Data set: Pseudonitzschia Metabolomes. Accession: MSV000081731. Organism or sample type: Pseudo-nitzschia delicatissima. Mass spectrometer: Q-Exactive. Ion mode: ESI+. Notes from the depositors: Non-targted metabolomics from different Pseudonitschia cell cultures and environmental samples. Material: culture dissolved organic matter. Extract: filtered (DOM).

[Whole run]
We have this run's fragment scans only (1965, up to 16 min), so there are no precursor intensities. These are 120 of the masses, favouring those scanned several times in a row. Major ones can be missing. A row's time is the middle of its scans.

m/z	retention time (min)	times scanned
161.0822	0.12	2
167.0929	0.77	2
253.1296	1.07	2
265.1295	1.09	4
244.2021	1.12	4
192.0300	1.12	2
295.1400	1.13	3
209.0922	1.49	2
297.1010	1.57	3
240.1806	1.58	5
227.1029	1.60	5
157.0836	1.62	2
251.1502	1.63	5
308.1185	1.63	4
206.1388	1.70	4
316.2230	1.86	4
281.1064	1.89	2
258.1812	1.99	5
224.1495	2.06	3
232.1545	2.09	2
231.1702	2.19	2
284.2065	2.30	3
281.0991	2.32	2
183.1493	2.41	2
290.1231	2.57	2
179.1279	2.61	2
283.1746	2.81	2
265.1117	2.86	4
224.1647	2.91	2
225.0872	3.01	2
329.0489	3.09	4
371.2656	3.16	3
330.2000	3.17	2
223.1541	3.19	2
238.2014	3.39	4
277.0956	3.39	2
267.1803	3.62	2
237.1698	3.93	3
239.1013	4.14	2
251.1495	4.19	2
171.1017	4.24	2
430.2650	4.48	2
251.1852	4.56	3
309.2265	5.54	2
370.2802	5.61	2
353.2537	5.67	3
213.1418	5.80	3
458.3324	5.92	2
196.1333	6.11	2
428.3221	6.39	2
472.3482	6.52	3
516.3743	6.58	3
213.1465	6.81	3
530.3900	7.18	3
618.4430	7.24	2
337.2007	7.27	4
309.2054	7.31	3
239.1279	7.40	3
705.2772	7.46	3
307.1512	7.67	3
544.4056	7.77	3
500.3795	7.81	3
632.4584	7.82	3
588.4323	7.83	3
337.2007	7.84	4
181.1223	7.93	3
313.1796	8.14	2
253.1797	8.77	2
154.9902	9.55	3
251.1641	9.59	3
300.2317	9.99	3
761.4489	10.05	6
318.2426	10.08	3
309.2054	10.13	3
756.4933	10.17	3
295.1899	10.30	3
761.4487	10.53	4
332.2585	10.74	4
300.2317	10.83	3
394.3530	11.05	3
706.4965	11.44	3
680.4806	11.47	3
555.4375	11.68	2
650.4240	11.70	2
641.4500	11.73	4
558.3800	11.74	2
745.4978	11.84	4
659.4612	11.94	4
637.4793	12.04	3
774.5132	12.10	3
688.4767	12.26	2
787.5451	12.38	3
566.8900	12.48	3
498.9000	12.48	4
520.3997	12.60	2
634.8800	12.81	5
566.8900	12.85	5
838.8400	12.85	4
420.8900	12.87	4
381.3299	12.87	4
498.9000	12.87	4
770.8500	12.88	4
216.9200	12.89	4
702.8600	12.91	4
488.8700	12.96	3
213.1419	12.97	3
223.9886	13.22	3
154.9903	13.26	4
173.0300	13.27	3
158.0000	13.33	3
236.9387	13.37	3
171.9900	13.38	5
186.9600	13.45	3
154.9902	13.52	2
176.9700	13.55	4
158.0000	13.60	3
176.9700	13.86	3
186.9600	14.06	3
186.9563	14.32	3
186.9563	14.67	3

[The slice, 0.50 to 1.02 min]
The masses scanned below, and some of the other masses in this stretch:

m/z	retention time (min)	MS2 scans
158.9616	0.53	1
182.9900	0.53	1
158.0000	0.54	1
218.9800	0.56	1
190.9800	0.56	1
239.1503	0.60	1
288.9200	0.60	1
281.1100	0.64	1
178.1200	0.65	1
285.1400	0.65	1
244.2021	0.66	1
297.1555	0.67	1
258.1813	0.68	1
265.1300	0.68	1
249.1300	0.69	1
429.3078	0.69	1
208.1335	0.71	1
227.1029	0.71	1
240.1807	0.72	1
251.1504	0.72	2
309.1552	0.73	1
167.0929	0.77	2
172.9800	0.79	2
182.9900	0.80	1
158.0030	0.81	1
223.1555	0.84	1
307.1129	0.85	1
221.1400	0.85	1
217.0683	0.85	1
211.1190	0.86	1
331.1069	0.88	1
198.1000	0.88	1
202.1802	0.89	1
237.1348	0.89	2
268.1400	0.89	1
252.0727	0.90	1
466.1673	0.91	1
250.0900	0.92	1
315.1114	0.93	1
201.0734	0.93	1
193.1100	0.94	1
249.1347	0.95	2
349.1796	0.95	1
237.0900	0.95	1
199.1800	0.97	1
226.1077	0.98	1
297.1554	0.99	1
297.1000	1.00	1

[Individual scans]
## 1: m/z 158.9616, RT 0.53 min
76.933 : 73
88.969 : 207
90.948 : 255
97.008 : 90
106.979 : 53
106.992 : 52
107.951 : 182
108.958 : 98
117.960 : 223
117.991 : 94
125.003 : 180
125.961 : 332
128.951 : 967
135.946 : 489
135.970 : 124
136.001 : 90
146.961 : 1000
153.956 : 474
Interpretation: Reads as salt cluster ion.

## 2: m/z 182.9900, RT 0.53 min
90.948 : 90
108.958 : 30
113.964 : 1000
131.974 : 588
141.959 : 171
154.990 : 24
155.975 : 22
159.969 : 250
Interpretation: Reads as inorganic or metal-containing ion.

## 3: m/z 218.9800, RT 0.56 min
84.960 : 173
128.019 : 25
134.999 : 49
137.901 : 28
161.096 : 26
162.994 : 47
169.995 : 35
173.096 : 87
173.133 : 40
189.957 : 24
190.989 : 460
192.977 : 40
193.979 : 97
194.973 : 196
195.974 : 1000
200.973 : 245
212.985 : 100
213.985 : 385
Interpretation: Reads as inorganic or metal-containing ion.

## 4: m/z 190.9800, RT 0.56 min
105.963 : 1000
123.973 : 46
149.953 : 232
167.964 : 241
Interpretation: Reads as inorganic or metal-containing ion.

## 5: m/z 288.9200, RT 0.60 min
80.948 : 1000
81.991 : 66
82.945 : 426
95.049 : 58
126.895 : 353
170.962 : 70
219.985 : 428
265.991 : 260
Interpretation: Reads as inorganic or metal-containing ion.

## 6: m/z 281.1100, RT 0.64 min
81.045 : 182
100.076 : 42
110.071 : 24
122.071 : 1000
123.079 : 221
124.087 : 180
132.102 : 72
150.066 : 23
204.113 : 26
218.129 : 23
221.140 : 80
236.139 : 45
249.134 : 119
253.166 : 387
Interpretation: Low-mass fragments fit 132.102 C6H14NO2+, 81.045 C4H5N2+.

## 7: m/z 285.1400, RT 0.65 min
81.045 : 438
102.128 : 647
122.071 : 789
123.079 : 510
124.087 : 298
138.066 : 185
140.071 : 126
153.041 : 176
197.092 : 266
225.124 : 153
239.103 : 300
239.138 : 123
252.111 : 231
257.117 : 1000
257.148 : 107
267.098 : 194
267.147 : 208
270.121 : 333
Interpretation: Low-mass fragments fit 124.087 C6H10N3+, 122.071 C6H8N3+, 102.128 C6H16N+, 81.045 C4H5N2+.

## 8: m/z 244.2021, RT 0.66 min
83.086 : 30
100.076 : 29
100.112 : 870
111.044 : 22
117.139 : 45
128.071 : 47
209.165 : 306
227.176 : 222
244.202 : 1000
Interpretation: Tentatively N'-(6-aminohexyl)hexanediamide, NCCCCCCNC(=O)CCCCC(N)=O (C12H25N3O2, [M+H]+).
Structure candidates for C12H25N3O2 [M+H]+, most likely first: N'-(6-aminohexyl)hexanediamide, NCCCCCCNC(=O)CCCCC(N)=O (52%) | none of these (48%)
Peaks: 100.112 C6H14N+ | 117.139 C6H17N2+ | 128.071 C6H10NO2+ | 209.165 C12H21N2O+ | 227.176 C12H23N2O2+ | 244.202 C12H26N3O2+ precursor

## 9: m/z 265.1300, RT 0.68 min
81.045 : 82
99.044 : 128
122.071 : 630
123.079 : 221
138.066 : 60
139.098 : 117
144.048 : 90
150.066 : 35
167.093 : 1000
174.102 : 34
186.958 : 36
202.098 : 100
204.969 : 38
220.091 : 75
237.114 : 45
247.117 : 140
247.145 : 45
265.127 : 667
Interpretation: Candidate ion formulas, none certain: C12H17N4O3+, score 0.88. The first would be C12H16N4O3 as [M+H]+. If C12H17N4O3+: fragment formulas: 202.098 C11H12N3O+, 167.093 C7H11N4O+, 139.098 C6H11N4+, 138.066 C6H8N3O+, 122.071 C6H8N3+, 99.044 C5H7O2+, 81.045 C4H5N2+.

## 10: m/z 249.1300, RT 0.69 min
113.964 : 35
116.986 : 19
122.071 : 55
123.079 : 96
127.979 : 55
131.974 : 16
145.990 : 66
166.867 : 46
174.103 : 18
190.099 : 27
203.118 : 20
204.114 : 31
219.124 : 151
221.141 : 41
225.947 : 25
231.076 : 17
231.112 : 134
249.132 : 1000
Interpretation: No confident match or formula.

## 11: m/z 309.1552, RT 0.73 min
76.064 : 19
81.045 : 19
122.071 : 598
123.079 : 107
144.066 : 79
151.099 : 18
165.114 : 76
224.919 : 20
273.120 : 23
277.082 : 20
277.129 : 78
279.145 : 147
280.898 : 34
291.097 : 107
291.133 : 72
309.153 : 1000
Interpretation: Neutral losses: CH2O to 279.145, CH4O to 277.129. Low-mass fragments fit 165.114 C8H13N4+, 144.066 C6H10NO3+, 122.071 C6H8N3+. Candidate ion formulas, none certain: C14H21N4O4+, score 0.13.

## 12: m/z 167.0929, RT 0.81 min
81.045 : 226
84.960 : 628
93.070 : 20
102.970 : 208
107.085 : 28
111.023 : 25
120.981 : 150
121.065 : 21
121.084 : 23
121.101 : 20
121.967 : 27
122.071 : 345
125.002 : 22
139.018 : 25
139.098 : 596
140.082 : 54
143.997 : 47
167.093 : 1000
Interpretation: Ion C7H11N4O+, likely [M+H]+ of C7H10N4O; structure open. This scan alone may not settle the call.
Peaks: 81.045 C4H5N2+ | 122.071 C6H8N3+ | 139.098 C6H11N4+ | 140.082 C6H10N3O+ | 167.093 C7H11N4O+ precursor

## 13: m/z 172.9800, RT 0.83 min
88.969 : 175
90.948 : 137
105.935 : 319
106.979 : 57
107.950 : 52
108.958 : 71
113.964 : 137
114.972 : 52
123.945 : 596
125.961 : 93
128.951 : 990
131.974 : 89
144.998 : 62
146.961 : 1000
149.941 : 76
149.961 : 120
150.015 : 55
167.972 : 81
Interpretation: Reads as inorganic or metal-containing ion.

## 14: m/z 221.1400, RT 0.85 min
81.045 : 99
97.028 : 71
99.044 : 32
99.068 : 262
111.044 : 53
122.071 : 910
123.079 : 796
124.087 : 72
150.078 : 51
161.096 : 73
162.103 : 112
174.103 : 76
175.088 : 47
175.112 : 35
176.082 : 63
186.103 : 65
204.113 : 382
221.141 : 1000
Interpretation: Ion C11H17N4O+, likely [M+H]+ of C11H16N4O; structure open. This scan alone may not settle the call.
Peaks: 81.045 C4H5N2+ | 122.071 C6H8N3+ | 123.079 C6H9N3+• | 124.087 C6H10N3+ | 162.103 C9H12N3+ | 174.103 C10H12N3+ | 175.088 C10H11N2O+ | 176.082 C9H10N3O+ | 186.103 C11H12N3+ | 204.113 C11H14N3O+ | 221.141 C11H17N4O+ precursor

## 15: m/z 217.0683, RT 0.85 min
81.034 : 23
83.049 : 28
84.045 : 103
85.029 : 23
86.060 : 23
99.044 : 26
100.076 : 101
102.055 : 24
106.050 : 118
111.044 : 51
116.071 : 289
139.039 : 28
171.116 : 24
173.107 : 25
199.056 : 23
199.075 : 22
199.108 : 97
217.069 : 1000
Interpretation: Ion formula C7H14NaO6+; adduct and structure open. This scan alone may not settle the call.

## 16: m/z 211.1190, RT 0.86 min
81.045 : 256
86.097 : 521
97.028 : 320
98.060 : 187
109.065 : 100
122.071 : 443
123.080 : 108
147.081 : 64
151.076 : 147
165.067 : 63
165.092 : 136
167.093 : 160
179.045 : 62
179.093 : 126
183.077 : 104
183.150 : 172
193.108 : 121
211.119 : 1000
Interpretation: Ion formula C9H15N4O2+; adduct and structure open. Likely class: Diazines. This scan alone may not settle the call.
Peaks: 81.045 C4H5N2+ | 86.097 C5H12N+ | 97.028 C5H5O2+ | 98.060 C5H8NO+ | 109.065 C7H9O+ | 122.071 C6H8N3+ | 165.067 C8H9N2O2+ | 167.093 C7H11N4O+ | 179.093 C8H11N4O+ | 193.108 C9H13N4O+ | 211.119 C9H15N4O2+ precursor

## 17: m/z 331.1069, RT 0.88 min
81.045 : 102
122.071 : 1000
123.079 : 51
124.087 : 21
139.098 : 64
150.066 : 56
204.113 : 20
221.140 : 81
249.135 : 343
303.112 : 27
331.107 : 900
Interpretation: Tentative composition C12H19N4O5S+.
Structure candidates for C12H18N4O5S [M+H]+, most likely first: CC(=C(CCO)S(=O)(=O)O)N(C=O)Cc1cnc(C)nc1N (13%) | none of these (87%)
Peaks: 81.045 C4H5N2+ | 122.071 C6H8N3+ | 139.098 C6H11N4+ | 150.066 C7H8N3O+ | 221.140 C11H17N4O+ | 249.135 C12H17N4O2+ | 331.107 C12H19N4O5S+ precursor

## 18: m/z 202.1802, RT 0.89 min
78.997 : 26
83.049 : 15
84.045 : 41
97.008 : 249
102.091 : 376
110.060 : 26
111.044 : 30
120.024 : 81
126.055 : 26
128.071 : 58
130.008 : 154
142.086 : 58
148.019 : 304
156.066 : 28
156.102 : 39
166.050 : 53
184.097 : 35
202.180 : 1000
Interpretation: Ion formula C11H24NO2+; adduct and structure open.

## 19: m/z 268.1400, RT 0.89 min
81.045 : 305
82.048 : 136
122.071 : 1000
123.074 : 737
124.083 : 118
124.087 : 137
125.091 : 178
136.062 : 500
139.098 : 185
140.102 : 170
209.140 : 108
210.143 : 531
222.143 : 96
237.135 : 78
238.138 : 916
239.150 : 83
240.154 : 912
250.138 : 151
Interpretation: Neutral losses: C5H7NO3 to 139.098. Low-mass fragments fit 139.098 C6H11N4+, 136.062 C5H6N5+, 124.087 C6H10N3+, 122.071 C6H8N3+, 81.045 C4H5N2+. Commonly read as 136.062 (protonated adenine), though other structures fit.

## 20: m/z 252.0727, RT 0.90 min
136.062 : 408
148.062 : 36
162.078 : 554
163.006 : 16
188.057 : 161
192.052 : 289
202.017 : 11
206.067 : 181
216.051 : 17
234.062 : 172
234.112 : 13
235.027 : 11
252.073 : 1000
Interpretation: [M+H]+ of C9H9N5O4, probably 2-(9H-purin-6-ylamino)butanedioic acid, O=C(O)CC(Nc1ncnc2[nH]cnc12)C(=O)O. Likely class: Carboxylic acids and derivatives.
Structure candidates for C9H9N5O4 [M+H]+, most likely first: 2-(9H-purin-6-ylamino)butanedioic acid, O=C(O)CC(Nc1ncnc2[nH]cnc12)C(=O)O (71%) | none of these (29%)
Peaks: 136.062 C5H6N5+ protonated adenine | 148.062 C6H6N5+ | 162.078 C7H8N5+ | 188.057 C8H6N5O+ | 192.052 C7H6N5O2+ (piece *C(Nc1ncnc2[nH]cnc12)C(=O)O) | 206.067 C8H8N5O2+ | 234.062 C9H8N5O3+ | 252.073 C9H10N5O4+ precursor

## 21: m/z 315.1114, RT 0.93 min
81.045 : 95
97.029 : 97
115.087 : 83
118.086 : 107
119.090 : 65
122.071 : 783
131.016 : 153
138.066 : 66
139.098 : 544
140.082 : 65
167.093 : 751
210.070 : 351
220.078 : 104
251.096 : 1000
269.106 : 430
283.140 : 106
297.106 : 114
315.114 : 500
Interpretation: Tentative composition C12H19N4O4S+.
Structure candidates for C12H18N4O4S [M+H]+, most likely first: CC(=C(CCO)S(=O)O)N(C=O)Cc1cnc(C)nc1N (12%) | none of these (88%)
Peaks: 81.045 C4H5N2+ | 97.029 C5H5O2+ | 115.087 C5H11N2O+ | 118.086 C5H12NO2+ | 122.071 C6H8N3+ | 131.016 C5H7O2S+ | 138.066 C6H8N3O+ | 139.098 C6H11N4+ | 140.082 C6H10N3O+ | 167.093 C7H11N4O+ | 210.070 C9H12N3OS+ | 220.078 C10H12N4S+• | 251.096 C11H15N4OS+ | 269.106 C11H17N4O2S+ | 283.140 C12H19N4O4+ | 315.114 C12H19N4O4S+ precursor

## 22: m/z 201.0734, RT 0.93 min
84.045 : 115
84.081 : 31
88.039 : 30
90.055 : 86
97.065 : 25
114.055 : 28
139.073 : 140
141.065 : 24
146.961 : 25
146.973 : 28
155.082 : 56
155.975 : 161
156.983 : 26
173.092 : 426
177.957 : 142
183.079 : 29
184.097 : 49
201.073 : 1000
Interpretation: Tentative composition C7H14NaO5+. This spectrum alone may not be enough to confirm it.

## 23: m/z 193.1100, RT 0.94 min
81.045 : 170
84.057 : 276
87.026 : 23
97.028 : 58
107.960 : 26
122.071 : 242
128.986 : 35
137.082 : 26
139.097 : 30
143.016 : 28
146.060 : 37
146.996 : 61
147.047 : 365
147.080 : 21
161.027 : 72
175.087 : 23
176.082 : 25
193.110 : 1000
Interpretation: Low-mass fragments fit 139.097 C6H11N4+, 137.082 C6H9N4+, 122.071 C6H8N3+, 81.045 C4H5N2+.

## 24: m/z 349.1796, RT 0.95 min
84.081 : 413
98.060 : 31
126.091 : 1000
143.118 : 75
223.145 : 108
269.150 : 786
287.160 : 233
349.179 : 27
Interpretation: Candidate ion formulas, none certain: C15H29N2O5S+, score 0.64. The first would be C15H28N2O5S as [M+H]+. If C15H29N2O5S+: fragments: 287.160 C13H23N2O5+, 269.150 C13H21N2O4+, 223.145 C12H19N2O2+, 143.118 C7H15N2O+, 126.091 C7H12NO+, 84.081 C5H10N+.

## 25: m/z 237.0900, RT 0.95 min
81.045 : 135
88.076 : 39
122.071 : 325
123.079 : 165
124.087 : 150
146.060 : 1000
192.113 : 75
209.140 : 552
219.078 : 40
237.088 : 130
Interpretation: Tentative composition C11H13N2O4+.

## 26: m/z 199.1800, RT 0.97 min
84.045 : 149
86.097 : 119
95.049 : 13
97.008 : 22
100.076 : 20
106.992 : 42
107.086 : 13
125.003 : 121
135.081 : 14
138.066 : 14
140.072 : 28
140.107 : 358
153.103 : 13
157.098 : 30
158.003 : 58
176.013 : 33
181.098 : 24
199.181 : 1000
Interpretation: Tentative composition C11H23N2O+. This spectrum alone may not be enough to confirm it.
Peaks: 84.045 C4H6NO+ | 86.097 C5H12N+ | 100.076 C5H10NO+ | 140.107 C8H14NO+ | 199.181 C11H23N2O+ precursor

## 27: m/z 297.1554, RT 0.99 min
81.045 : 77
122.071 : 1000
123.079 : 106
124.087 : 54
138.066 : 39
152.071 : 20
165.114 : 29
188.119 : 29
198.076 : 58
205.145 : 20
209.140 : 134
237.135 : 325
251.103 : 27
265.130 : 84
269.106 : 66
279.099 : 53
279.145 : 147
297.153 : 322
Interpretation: Neutral losses: H2O to 279.145, C2H4O2 to 237.135. Candidate ion formulas, none certain: C13H21N4O4+, score 0.81. The first would be C13H20N4O4 as [M+H]+. If C13H21N4O4+: assigned product ions: 279.145 C13H19N4O3+, 265.130 C12H17N4O3+, 237.135 C11H17N4O2+, 209.140 C10H17N4O+, 198.076 C9H12NO4+, 124.087 C6H10N3+, 122.071 C6H8N3+, 81.045 C4H5N2+.

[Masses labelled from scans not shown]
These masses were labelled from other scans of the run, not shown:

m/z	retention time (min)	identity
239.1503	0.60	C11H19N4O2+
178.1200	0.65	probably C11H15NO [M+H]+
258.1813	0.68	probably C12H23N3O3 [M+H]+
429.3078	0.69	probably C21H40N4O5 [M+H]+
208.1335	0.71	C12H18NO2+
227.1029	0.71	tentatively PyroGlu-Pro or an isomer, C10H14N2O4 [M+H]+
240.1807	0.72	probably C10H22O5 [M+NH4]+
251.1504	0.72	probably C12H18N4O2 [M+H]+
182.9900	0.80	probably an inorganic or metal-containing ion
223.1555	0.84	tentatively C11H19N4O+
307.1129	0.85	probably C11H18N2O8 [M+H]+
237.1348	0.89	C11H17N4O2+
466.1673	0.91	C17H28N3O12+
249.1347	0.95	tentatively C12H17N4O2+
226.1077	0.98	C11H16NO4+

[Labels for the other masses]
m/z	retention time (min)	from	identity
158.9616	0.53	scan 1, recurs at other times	probably a salt cluster ion (perhaps background, or a peak's tail)
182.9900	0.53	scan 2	probably an inorganic or metal-containing ion
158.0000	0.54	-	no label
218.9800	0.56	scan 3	probably an inorganic or metal-containing ion
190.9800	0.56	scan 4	probably an inorganic or metal-containing ion
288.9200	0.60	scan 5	probably an inorganic or metal-containing ion
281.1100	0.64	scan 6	no label
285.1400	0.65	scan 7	no label
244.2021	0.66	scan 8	tentatively N'-(6-aminohexyl)hexanediamide, C12H25N3O2 [M+H]+, usually a lab contaminant
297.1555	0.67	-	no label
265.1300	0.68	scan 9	no label
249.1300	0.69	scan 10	no label
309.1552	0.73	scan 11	no label
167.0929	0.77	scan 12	probably C7H10N4O [M+H]+
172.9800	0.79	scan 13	probably an inorganic or metal-containing ion
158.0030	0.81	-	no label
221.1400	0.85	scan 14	probably C11H16N4O [M+H]+
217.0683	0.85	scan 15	probably C7H14NaO6+
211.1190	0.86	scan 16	probably C9H15N4O2+
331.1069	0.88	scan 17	tentatively C12H19N4O5S+
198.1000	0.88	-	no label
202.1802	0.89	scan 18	probably C11H24NO2+
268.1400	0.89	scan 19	no label
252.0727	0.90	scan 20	likely 2-(9H-purin-6-ylamino)butanedioic acid, C9H9N5O4 [M+H]+
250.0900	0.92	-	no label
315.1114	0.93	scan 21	tentatively C12H19N4O4S+
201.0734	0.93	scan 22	tentatively C7H14NaO5+
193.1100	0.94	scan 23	no label
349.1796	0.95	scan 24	no label
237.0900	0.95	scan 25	tentatively C11H13N2O4+
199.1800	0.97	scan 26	tentatively C11H23N2O+
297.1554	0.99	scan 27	no label
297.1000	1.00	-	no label